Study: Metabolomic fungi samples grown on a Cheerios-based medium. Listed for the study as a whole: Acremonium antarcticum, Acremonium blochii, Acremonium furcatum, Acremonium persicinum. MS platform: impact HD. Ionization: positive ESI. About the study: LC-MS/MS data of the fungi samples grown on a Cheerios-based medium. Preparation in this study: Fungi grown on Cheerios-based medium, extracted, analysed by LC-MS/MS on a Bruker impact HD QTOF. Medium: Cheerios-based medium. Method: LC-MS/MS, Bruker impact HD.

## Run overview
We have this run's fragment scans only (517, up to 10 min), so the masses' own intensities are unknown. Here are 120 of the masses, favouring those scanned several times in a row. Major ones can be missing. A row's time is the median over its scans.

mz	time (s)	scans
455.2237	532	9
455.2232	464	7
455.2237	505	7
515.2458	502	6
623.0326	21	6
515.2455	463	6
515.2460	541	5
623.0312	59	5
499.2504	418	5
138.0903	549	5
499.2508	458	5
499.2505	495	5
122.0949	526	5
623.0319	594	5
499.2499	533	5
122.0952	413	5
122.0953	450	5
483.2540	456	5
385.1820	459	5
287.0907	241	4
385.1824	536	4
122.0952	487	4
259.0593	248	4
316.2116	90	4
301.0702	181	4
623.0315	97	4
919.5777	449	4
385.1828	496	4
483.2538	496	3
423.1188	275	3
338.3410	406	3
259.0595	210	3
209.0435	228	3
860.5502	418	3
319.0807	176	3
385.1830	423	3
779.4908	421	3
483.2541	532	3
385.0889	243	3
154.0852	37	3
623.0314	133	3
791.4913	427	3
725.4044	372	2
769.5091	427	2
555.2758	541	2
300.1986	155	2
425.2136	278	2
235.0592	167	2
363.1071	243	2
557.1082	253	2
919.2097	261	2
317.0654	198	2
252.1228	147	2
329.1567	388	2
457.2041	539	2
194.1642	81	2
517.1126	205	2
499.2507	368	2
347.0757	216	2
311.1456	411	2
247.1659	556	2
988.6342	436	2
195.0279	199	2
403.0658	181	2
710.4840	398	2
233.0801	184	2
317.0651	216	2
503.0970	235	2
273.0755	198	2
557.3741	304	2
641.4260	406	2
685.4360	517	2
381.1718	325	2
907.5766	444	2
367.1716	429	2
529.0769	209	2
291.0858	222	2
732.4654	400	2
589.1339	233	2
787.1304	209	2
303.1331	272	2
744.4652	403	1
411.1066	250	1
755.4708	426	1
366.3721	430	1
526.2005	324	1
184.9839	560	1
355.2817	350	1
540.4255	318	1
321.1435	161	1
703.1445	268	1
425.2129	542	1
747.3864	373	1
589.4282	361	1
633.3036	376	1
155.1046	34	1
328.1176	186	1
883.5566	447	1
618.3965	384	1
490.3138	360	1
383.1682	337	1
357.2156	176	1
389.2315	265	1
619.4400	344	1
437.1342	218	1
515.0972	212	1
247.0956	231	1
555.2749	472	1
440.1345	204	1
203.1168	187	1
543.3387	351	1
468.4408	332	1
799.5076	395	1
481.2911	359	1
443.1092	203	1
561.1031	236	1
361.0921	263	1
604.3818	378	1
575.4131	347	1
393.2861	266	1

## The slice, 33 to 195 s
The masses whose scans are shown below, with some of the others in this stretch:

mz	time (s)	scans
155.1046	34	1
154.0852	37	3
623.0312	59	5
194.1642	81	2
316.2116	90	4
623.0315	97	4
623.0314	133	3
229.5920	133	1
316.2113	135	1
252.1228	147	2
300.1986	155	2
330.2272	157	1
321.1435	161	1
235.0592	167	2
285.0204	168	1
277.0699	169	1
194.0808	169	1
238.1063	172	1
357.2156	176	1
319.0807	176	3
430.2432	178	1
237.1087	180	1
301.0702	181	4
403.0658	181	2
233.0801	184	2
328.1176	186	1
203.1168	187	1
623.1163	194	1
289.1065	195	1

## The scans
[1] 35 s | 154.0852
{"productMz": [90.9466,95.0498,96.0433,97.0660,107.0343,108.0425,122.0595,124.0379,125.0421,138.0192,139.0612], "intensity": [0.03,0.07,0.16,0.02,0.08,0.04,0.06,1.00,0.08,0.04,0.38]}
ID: Likely formula C8H11NO2 ([M+H]+, ion C8H12NO2+). Likely class: Benzene and substituted derivatives.
Peak assignments:
m/z 124.0379 C6H6NO2+ loss of C2H6
m/z 122.0595 C7H8NO+ loss of CH4O
m/z 96.0433 C5H6NO+ loss of C3H6O
m/z 95.0498 C6H7O+ loss of C2H5NO
Structure candidates for C8H11NO2 [M+H]+, most likely first:
2,5-dimethoxyaniline, COc1ccc(OC)c(N)c1: 0.37
2,4-dimethoxyaniline, COc1ccc(N)c(OC)c1: 0.19
something else: 0.44

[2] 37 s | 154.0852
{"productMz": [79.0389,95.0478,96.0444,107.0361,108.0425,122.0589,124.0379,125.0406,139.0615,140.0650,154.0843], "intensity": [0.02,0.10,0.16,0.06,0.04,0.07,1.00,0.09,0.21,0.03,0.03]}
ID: Likely formula C8H11NO2 ([M+H]+, ion C8H12NO2+). Likely class: Benzene and substituted derivatives.
Peak assignments:
m/z 154.0843 C8H12NO2+ (precursor)
m/z 124.0379 C6H6NO2+ loss of C2H6
m/z 122.0589 C7H8NO+ loss of CH4O
m/z 96.0444 C5H6NO+ loss of C3H6O
m/z 95.0478 C6H7O+ loss of C2H5NO
Structure candidates for C8H11NO2 [M+H]+, most likely first:
2,5-dimethoxyaniline, COc1ccc(OC)c(N)c1: 0.37
2,4-dimethoxyaniline, COc1ccc(N)c(OC)c1: 0.19
something else: 0.44

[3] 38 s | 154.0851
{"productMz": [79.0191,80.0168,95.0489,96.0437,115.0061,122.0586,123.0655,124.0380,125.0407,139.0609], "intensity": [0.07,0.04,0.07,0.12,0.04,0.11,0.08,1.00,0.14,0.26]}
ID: Likely formula C8H11NO2 ([M+H]+, ion C8H12NO2+). Likely class: Benzene and substituted derivatives.
Peak assignments:
m/z 124.0380 C6H6NO2+ loss of C2H6
m/z 122.0586 C7H8NO+ loss of CH4O
m/z 96.0437 C5H6NO+ loss of C3H6O
m/z 95.0489 C6H7O+ loss of C2H5NO
Structure candidates for C8H11NO2 [M+H]+, most likely first:
2,5-dimethoxyaniline, COc1ccc(OC)c(N)c1: 0.37
2,4-dimethoxyaniline, COc1ccc(N)c(OC)c1: 0.19
something else: 0.44

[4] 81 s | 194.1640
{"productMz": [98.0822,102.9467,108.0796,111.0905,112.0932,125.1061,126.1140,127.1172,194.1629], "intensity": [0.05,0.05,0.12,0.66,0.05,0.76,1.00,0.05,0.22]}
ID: Ion formula C11H20N3+; adduct and structure open.
Peak assignments:
m/z 194.1629 C11H20N3+ (precursor)
m/z 125.1061 C7H13N2+ loss of C4H7N
m/z 111.0905 C6H11N2+ loss of C5H9N
m/z 108.0796 C7H10N+ loss of C4H10N2

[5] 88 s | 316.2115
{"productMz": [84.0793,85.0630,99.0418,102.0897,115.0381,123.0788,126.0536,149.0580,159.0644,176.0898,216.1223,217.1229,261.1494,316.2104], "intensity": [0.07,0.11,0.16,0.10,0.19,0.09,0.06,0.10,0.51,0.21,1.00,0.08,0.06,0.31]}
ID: Tentatively COC(=O)CCC(=O)OCCN1C(C)(C)CC(O)CC1(C)C (C16H29NO5, [M+H]+).
Peak assignments:
m/z 316.2104 C16H30NO5+ (precursor)
m/z 216.1223 C10H18NO4+
m/z 159.0644 C7H11O4+
m/z 149.0580 C9H9O2+
m/z 126.0536 C6H8NO2+
m/z 123.0788 C8H11O+
m/z 115.0381 C5H7O3+
m/z 84.0793 C5H10N+
Structure candidates for C16H29NO5 [M+H]+, most likely first:
COC(=O)CCC(=O)OCCN1C(C)(C)CC(O)CC1(C)C: 0.53
C=C(CC(=O)OC)OOCCN1C(C)(C)CC(O)CC1(C)C: 0.06
COC(=O)CCC(=O)OCCN1C(C)(C)CCC(O)C1(C)C: 0.03
something else: 0.38

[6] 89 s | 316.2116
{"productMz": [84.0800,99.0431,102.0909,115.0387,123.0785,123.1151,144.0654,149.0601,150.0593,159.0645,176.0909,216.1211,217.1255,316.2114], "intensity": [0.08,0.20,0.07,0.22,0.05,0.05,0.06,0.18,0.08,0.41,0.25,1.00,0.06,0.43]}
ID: Tentatively COC(=O)CCC(=O)OCCN1C(C)(C)CC(O)CC1(C)C (C16H29NO5, [M+H]+).
Peak assignments:
m/z 316.2114 C16H30NO5+ (precursor)
m/z 216.1211 C10H18NO4+
m/z 176.0909 C7H14NO4+
m/z 159.0645 C7H11O4+
m/z 149.0601 C9H9O2+
m/z 144.0654 C6H10NO3+
m/z 115.0387 C5H7O3+
m/z 102.0909 C5H12NO+
m/z 99.0431 C5H7O2+
m/z 84.0800 C5H10N+
Structure candidates for C16H29NO5 [M+H]+, most likely first:
COC(=O)CCC(=O)OCCN1C(C)(C)CC(O)CC1(C)C: 0.53
C=C(CC(=O)OC)OOCCN1C(C)(C)CC(O)CC1(C)C: 0.06
COC(=O)CCC(=O)OCCN1C(C)(C)CCC(O)C1(C)C: 0.03
something else: 0.38

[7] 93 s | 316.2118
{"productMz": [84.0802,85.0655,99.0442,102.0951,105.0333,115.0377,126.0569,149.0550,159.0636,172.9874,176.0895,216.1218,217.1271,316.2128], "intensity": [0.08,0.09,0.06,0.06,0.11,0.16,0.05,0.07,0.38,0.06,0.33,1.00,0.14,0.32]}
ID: Tentatively COC(=O)CCC(=O)OCCN1C(C)(C)CC(O)CC1(C)C (C16H29NO5, [M+H]+).
Peak assignments:
m/z 316.2128 C16H30NO5+ (precursor)
m/z 216.1218 C10H18NO4+
m/z 159.0636 C7H11O4+
m/z 115.0377 C5H7O3+
m/z 105.0333 C7H5O+
m/z 99.0442 C5H7O2+
m/z 85.0655 C5H9O+
m/z 84.0802 C5H10N+
Structure candidates for C16H29NO5 [M+H]+, most likely first:
COC(=O)CCC(=O)OCCN1C(C)(C)CC(O)CC1(C)C: 0.53
C=C(CC(=O)OC)OOCCN1C(C)(C)CC(O)CC1(C)C: 0.06
COC(=O)CCC(=O)OCCN1C(C)(C)CCC(O)C1(C)C: 0.03
something else: 0.38

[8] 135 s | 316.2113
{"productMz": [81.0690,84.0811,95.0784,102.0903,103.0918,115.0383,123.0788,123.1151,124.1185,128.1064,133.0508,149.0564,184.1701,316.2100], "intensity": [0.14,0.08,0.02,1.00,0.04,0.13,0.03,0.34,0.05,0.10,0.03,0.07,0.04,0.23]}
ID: Likely formula C16H29NO5 ([M+H]+, ion C16H30NO5+). Likely class: Fatty Acyls.
Peak assignments:
m/z 316.2100 C16H30NO5+ (precursor)
m/z 184.1701 C11H22NO+
m/z 128.1064 C7H14NO+
m/z 115.0383 C5H7O3+
m/z 102.0903 C5H12NO+
m/z 84.0811 C5H10N+
m/z 81.0690 C6H9+
Structure candidates for C16H29NO5 [M+H]+, most likely first:
COC(=O)CCC(=O)OCCN1C(C)(C)CC(O)CC1(C)C: 0.11
CC1(C)CC(OC(=O)CCCC(=O)O)CC(C)(C)N1CCO (in silico): 0.03
COC(=O)CCC(=O)OC1CC(C)(C)N(CCO)C(C)(C)C1 (in silico): 0.03
something else: 0.83

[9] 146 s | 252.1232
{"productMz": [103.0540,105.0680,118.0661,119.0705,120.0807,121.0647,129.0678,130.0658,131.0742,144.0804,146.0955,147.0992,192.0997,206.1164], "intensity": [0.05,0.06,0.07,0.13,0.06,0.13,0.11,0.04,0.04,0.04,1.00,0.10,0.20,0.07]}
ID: Likely formula C13H17NO4 ([M+H]+, ion C13H18NO4+). Likely class: Carboxylic acids and derivatives.
Peak assignments:
m/z 206.1164 C12H16NO2+ loss of CH2O2
m/z 146.0955 C10H12N+
m/z 144.0804 C10H10N+
m/z 130.0658 C9H8N+
m/z 121.0647 C8H9O+
m/z 120.0807 C8H10N+
m/z 119.0705 C5H11O3+
m/z 118.0661 C8H8N+
m/z 103.0540 C8H7+
Structure candidates for C13H17NO4 [M+H]+, most likely first:
1-methyl hydrogen 3-phenyl-2(s),2'(s)-iminodipropionate, COC(=O)C(Cc1ccccc1)NC(C)C(=O)O: 0.24
something else: 0.76

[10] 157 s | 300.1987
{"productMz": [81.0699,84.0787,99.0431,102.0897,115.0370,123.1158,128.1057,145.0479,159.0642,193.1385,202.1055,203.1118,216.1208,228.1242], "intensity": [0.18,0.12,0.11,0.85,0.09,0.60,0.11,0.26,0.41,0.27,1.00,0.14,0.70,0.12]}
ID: Probably not a sample metabolite as such: magnesium adduct ion, MgC12H31NO4Na+.

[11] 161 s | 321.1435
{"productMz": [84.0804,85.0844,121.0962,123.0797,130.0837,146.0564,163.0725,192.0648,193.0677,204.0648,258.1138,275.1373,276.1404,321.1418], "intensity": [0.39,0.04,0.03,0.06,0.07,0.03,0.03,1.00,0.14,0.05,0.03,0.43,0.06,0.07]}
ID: Mass differences fit CH2O2 to 275.1373. Fragments with one fitting formula: 84.0804 C5H10N+. Possible markers: 84.0804 (lysine or pipecolate immonium).

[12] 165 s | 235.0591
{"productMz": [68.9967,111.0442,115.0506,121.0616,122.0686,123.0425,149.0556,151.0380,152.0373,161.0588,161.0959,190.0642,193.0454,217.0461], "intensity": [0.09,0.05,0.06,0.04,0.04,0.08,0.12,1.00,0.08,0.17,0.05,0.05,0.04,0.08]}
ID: Likely formula C12H10O5 ([M+H]+, ion C12H11O5+). A better scan would help confirm this.
Peak assignments:
m/z 161.0588 C10H9O2+ loss of C2H2O3
m/z 151.0380 C8H7O3+ loss of C4H4O2
m/z 111.0442 C6H7O2+
m/z 68.9967 C3HO2+
Structure candidates for C12H10O5 [M+H]+, most likely first:
Cc1cc(O)cc2oc(CC(=O)O)cc(=O)c12 (in silico): 0.07
2-(5-hydroxy-7-methyl-2-oxochromen-4-yl)acetic acid, Cc1cc(O)c2c(CC(=O)O)cc(=O)oc2c1: 0.04
something else: 0.89

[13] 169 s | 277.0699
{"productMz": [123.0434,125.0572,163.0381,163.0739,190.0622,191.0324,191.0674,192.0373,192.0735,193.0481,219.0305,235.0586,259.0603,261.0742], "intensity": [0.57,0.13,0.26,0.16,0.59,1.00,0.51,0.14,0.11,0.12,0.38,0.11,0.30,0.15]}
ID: Likely formula C14H12O6 ([M+H]+, ion C14H13O6+).
Peak assignments:
m/z 259.0603 C14H11O5+ loss of H2O
m/z 235.0586 C12H11O5+ loss of C2H2O
m/z 193.0481 C10H9O4+ loss of C4H4O2
m/z 191.0324 C10H7O4+ loss of C4H6O2
m/z 163.0739 C10H11O2+
m/z 163.0381 C9H7O3+
Structure candidates for C14H12O6 [M+H]+, most likely first:
dehydrocitreoisocoumarin, CC(=O)CC(=O)Cc1cc2cc(O)cc(O)c2c(=O)o1: 0.24
YWA1, CC1(O)CC(=O)c2c(cc3cc(O)cc(O)c3c2O)O1: 0.04
something else: 0.72

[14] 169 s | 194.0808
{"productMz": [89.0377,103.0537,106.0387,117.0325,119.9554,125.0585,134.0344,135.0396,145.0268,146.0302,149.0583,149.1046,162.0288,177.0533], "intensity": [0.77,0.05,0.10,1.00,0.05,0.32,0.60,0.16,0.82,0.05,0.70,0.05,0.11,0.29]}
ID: Formula C10H11NO3, ion [M+H]+. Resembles Ferulamide (C(N)(=O)C=Cc1ccc(O)c(OC)c1) but not peak for peak; possibly an isomer. Class: Phenylpropanoids and polyketides / Cinnamic acids and derivatives.
Peak assignments:
m/z 177.0533 C10H9O3+ loss of NH3
m/z 149.0583 C9H9O2+ loss of CH3NO
m/z 145.0268 C9H5O2+
m/z 117.0325 C8H5O+ loss of C2H7NO2
m/z 103.0537 C8H7+ loss of C2H5NO3
m/z 89.0377 C7H5+

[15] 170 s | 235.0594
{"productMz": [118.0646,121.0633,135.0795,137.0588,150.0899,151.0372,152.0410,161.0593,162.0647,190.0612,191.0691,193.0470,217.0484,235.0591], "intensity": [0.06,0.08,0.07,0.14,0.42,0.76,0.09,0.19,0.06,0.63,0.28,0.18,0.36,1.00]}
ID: Likely formula C12H10O5 ([M+H]+, ion C12H11O5+).
Peak assignments:
m/z 235.0591 C12H11O5+ (precursor)
m/z 217.0484 C12H9O4+ loss of H2O
m/z 191.0691 C11H11O3+ loss of CO2
m/z 161.0593 C10H9O2+ loss of C2H2O3
m/z 137.0588 C8H9O2+ loss of C4H2O3
m/z 135.0795 C9H11O+ loss of C3O4
m/z 121.0633 C8H9O+
Structure candidates for C12H10O5 [M+H]+, most likely first:
COc1ccc2c(CC(=O)O)cc(=O)oc2c1: 0.21
something else: 0.79

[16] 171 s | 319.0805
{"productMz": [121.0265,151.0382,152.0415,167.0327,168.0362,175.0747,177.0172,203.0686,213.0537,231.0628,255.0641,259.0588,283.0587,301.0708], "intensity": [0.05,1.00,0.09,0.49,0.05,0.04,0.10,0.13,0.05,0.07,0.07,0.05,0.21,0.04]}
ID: Likely formula C16H14O7 ([M+H]+, ion C16H15O7+).
Peak assignments:
m/z 283.0587 C16H11O5+ loss of 2 H2O
m/z 259.0588 C14H11O5+ loss of C2H4O2
m/z 255.0641 C15H11O4+ loss of CH2O2 + H2O
m/z 231.0628 C13H11O4+ loss of C3H4O3
m/z 213.0537 C13H9O3+
m/z 203.0686 C12H11O3+
m/z 177.0172 C9H5O4+
m/z 175.0747 C11H11O2+
m/z 167.0327 C8H7O4+
m/z 151.0382 C8H7O3+
Structure candidates for C16H14O7 [M+H]+, most likely first:
Octoketide 4b, Cc1cc(O)cc2c1C(=O)CC(O)(Cc1cc(=O)cc(O)o1)O2: 0.29
Cc1cc(O)cc(O)c1C(=O)Cc1cc(O)cc(O)c1C(=O)O (in silico): 0.07
something else: 0.64

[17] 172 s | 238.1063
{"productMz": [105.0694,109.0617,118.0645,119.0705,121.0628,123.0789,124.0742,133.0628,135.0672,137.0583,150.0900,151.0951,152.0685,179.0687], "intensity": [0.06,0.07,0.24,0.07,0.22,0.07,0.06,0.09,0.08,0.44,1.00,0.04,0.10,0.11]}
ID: Likely formula C12H15NO4 ([M+H]+, ion C12H16NO4+). Likely class: Carboxylic acids and derivatives.
Peak assignments:
m/z 179.0687 C10H11O3+ loss of C2H5NO
m/z 150.0900 C9H12NO+ loss of C3H4O3
m/z 137.0583 C8H9O2+
m/z 124.0742 C7H10NO+
m/z 123.0789 C8H11O+
m/z 118.0645 C8H8N+
m/z 105.0694 C8H9+

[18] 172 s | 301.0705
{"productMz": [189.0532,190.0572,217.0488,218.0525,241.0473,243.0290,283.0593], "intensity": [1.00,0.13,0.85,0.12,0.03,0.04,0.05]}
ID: Elutes with scan 16, and together they fit one molecule, C16H14O7, as [M+H]+ there and [M+H-H2O]+ here. That would make the ion C16H13O6+.
Peak assignments:
m/z 283.0593 C16H11O5+ loss of H2O
m/z 243.0290 C13H7O5+ loss of C3H6O
m/z 217.0488 C12H9O4+ loss of C4H4O2
m/z 189.0532 C11H9O3+

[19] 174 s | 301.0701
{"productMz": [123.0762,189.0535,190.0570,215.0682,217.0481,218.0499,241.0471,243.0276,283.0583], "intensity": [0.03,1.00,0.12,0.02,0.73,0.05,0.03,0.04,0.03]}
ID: Elutes with scan 16, and the two masses fit one molecule, C16H14O7, as [M+H]+ there and [M+H-H2O]+ here. The ion is then C16H13O6+.
Peak assignments:
m/z 243.0276 C13H7O5+ loss of C3H6O
m/z 217.0481 C12H9O4+ loss of C4H4O2
m/z 189.0535 C11H9O3+

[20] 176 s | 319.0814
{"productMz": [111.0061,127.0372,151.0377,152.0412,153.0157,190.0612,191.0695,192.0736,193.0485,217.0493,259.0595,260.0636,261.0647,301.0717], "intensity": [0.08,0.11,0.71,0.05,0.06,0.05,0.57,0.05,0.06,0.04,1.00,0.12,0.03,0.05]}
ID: Neutral formula C16H14O7 ([M+H]+); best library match Octoketide 4b, SMILES C1(=O)CC(O)(Cc2cc(=O)cc(O)o2)Oc2cc(O)cc(C)c21. Belongs to Organoheterocyclic compounds / Benzopyrans.
Peak assignments:
m/z 301.0717 C16H13O6+ loss of H2O
m/z 259.0595 C14H11O5+ loss of C2H4O2
m/z 217.0493 C12H9O4+
m/z 193.0485 C10H9O4+ from *C1(O)CC(=O)c2c(C)cc(O)cc2O1
m/z 191.0695 C11H11O3+
m/z 151.0377 C8H7O3+
m/z 111.0061 C5H3O3+ from *c1cc(=O)cc(O)o1

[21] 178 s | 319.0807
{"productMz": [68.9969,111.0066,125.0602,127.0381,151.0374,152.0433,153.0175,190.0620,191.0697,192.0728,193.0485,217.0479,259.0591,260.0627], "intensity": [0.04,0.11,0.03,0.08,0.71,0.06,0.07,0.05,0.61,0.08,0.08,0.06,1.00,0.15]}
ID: Octoketide 4b, C16H14O7, [M+H]+, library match (level 2). SMILES Cc1cc(O)cc2c1C(=O)CC(O)(Cc1cc(=O)cc(O)o1)O2. Class: Organoheterocyclic compounds > Benzopyrans.
Peak assignments:
m/z 259.0591 C14H11O5+ loss of C2H4O2
m/z 217.0479 C12H9O4+
m/z 193.0485 C10H9O4+ from *C1(O)CC(=O)c2c(C)cc(O)cc2O1
m/z 191.0697 C11H11O3+
m/z 153.0175 C7H5O4+
m/z 151.0374 C8H7O3+
m/z 127.0381 C6H7O3+ from *Cc1cc(=O)cc(O)o1
m/z 125.0602 C7H9O2+
m/z 111.0066 C5H3O3+ from *c1cc(=O)cc(O)o1
m/z 68.9969 C3HO2+

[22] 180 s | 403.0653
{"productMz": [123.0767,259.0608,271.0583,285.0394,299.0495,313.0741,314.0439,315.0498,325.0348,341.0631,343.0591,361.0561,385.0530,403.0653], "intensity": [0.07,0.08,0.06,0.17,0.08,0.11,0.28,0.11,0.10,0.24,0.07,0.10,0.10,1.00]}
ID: Tentative composition C19H15O10+.
Peak assignments:
m/z 403.0653 C19H15O10+ (precursor)
m/z 385.0530 C19H13O9+ loss of H2O
m/z 361.0561 C17H13O9+ loss of C2H2O
m/z 341.0631 C18H13O7+ loss of CH2O3
m/z 325.0348 C17H9O7+ loss of C2H6O3
m/z 285.0394 C15H9O6+
m/z 271.0583 C15H11O5+
m/z 259.0608 C14H11O5+
Structure candidates for C19H14O10 [M+H]+, most likely first:
Peristictic acid, COc1cc(C)c2c(c1C(=O)O)Oc1c(c(C)c(O)c3c1C(O)OC3=O)OC2=O: 0.13
something else: 0.87

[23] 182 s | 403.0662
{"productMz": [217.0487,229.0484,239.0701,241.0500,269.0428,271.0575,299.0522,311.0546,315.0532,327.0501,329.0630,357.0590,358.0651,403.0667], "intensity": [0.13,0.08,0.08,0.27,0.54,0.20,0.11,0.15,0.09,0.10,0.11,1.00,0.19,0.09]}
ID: Mass differences fit CH2O2 to 357.0590, C2H2O3 to 329.0630. Tentative formulas, best first: C17H15ClF3N2O4+, score 0.14.

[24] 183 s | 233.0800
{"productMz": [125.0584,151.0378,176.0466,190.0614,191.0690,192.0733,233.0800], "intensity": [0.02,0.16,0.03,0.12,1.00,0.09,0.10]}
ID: Likely formula C13H12O4 ([M+H]+, ion C13H13O4+). Likely class: Benzopyrans.
Peak assignments:
m/z 233.0800 C13H13O4+ (precursor)
m/z 191.0690 C11H11O3+ loss of C2H2O
m/z 151.0378 C8H7O3+ loss of C5H6O
Structure candidates for C13H12O4 [M+H]+, most likely first:
Aloesone, CC(=O)Cc1cc(=O)c2c(C)cc(O)cc2o1: 0.22
2-acetonyl-5-hydroxy-7-methyl chromone, CC(=O)Cc1cc(=O)c2c(O)cc(C)cc2o1: 0.06
something else: 0.72

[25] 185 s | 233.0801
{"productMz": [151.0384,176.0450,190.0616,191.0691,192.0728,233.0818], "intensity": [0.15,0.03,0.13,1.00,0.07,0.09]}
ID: Likely formula C13H12O4 ([M+H]+, ion C13H13O4+). Likely class: Benzopyrans.
Peak assignments:
m/z 233.0818 C13H13O4+ (precursor)
m/z 191.0691 C11H11O3+ loss of C2H2O
m/z 151.0384 C8H7O3+ loss of C5H6O
Structure candidates for C13H12O4 [M+H]+, most likely first:
Aloesone, CC(=O)Cc1cc(=O)c2c(C)cc(O)cc2o1: 0.22
2-acetonyl-5-hydroxy-7-methyl chromone, CC(=O)Cc1cc(=O)c2c(O)cc(C)cc2o1: 0.06
something else: 0.72

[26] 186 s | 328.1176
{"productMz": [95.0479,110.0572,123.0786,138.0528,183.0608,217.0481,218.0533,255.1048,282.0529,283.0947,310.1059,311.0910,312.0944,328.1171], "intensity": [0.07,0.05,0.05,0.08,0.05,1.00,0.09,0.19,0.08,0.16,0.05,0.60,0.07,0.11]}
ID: Ion formula C18H18NO5+; adduct and structure open.
Peak assignments:
m/z 328.1171 C18H18NO5+ (precursor)
m/z 311.0910 C18H15O5+ loss of NH3
m/z 310.1059 C18H16NO4+ loss of H2O
m/z 283.0947 C17H15O4+ loss of CH3NO
m/z 217.0481 C12H9O4+
m/z 95.0479 C6H7O+

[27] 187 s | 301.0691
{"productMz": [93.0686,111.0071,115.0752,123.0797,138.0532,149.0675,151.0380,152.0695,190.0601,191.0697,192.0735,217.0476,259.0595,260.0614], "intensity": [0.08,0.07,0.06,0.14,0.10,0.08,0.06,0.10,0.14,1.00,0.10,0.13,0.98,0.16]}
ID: Comes out with scan 20, and together they fit one molecule, C16H14O7, as [M+H]+ there and [M+H-H2O]+ here. From this scan alone: Ion formula C14H14NaO6+; adduct and structure open. This ion alone may not settle the call.
Peak assignments:
m/z 259.0595 C14H11O5+
m/z 191.0697 C11H11O3+
m/z 151.0380 C8H7O3+
m/z 123.0797 C8H11O+
m/z 115.0752 C6H11O2+
m/z 111.0071 C5H3O3+

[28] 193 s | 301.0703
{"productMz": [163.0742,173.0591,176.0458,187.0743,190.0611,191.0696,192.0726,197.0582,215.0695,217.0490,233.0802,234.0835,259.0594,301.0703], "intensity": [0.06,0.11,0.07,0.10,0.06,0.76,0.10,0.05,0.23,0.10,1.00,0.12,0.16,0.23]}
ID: This mass peaks at the same time as that of scan 20, and together they fit one molecule, C16H14O7, as [M+H]+ there and [M+H-H2O]+ here. The ion is then C16H13O6+.
Peak assignments:
m/z 301.0703 C16H13O6+ (precursor)
m/z 259.0594 C14H11O5+ loss of C2H2O
m/z 217.0490 C12H9O4+ loss of C4H4O2
m/z 215.0695 C13H11O3+ loss of C3H2O3
m/z 197.0582 C13H9O2+
m/z 187.0743 C12H11O2+
m/z 173.0591 C11H9O2+

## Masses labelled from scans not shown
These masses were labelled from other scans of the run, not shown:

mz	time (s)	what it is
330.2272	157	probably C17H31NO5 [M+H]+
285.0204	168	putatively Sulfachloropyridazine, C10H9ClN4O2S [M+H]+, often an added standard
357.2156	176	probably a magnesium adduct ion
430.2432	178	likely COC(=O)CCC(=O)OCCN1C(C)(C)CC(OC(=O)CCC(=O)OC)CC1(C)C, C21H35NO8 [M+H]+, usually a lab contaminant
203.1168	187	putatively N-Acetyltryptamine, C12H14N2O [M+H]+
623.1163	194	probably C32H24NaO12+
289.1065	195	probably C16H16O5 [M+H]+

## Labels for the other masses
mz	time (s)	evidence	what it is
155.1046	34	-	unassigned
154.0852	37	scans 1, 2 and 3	probably C8H11NO2 [M+H]+
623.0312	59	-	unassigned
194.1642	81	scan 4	C11H20N3+
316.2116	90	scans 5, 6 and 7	tentatively COC(=O)CCC(=O)OCCN1C(C)(C)CC(O)CC1(C)C, C16H29NO5 [M+H]+, usually a lab contaminant
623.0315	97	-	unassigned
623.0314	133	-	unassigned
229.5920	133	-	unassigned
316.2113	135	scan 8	probably C16H29NO5 [M+H]+
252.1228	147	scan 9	probably C13H17NO4 [M+H]+
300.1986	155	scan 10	probably a magnesium adduct ion
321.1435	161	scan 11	unassigned
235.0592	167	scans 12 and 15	probably C12H10O5 [M+H]+
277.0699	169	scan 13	probably C14H12O6 [M+H]+
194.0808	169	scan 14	tentatively Ferulamide or an isomer, C10H11NO3 [M+H]+
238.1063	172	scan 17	probably C12H15NO4 [M+H]+
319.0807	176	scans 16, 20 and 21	putatively Octoketide 4b, C16H14O7 [M+H]+
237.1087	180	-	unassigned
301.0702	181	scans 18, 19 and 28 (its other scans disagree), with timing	probably [M+H-H2O]+ of the molecule that gives 319.0807 (putatively Octoketide 4b)
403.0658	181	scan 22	tentatively C19H15O10+
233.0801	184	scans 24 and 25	probably C13H12O4 [M+H]+
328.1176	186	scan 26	C18H18NO5+

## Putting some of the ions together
- At 176 s, 2 masses probably come from one molecule, putatively Octoketide 4b (C16H14O7): 319.0807 [M+H]+ and 301.0702 [M+H-H2O]+.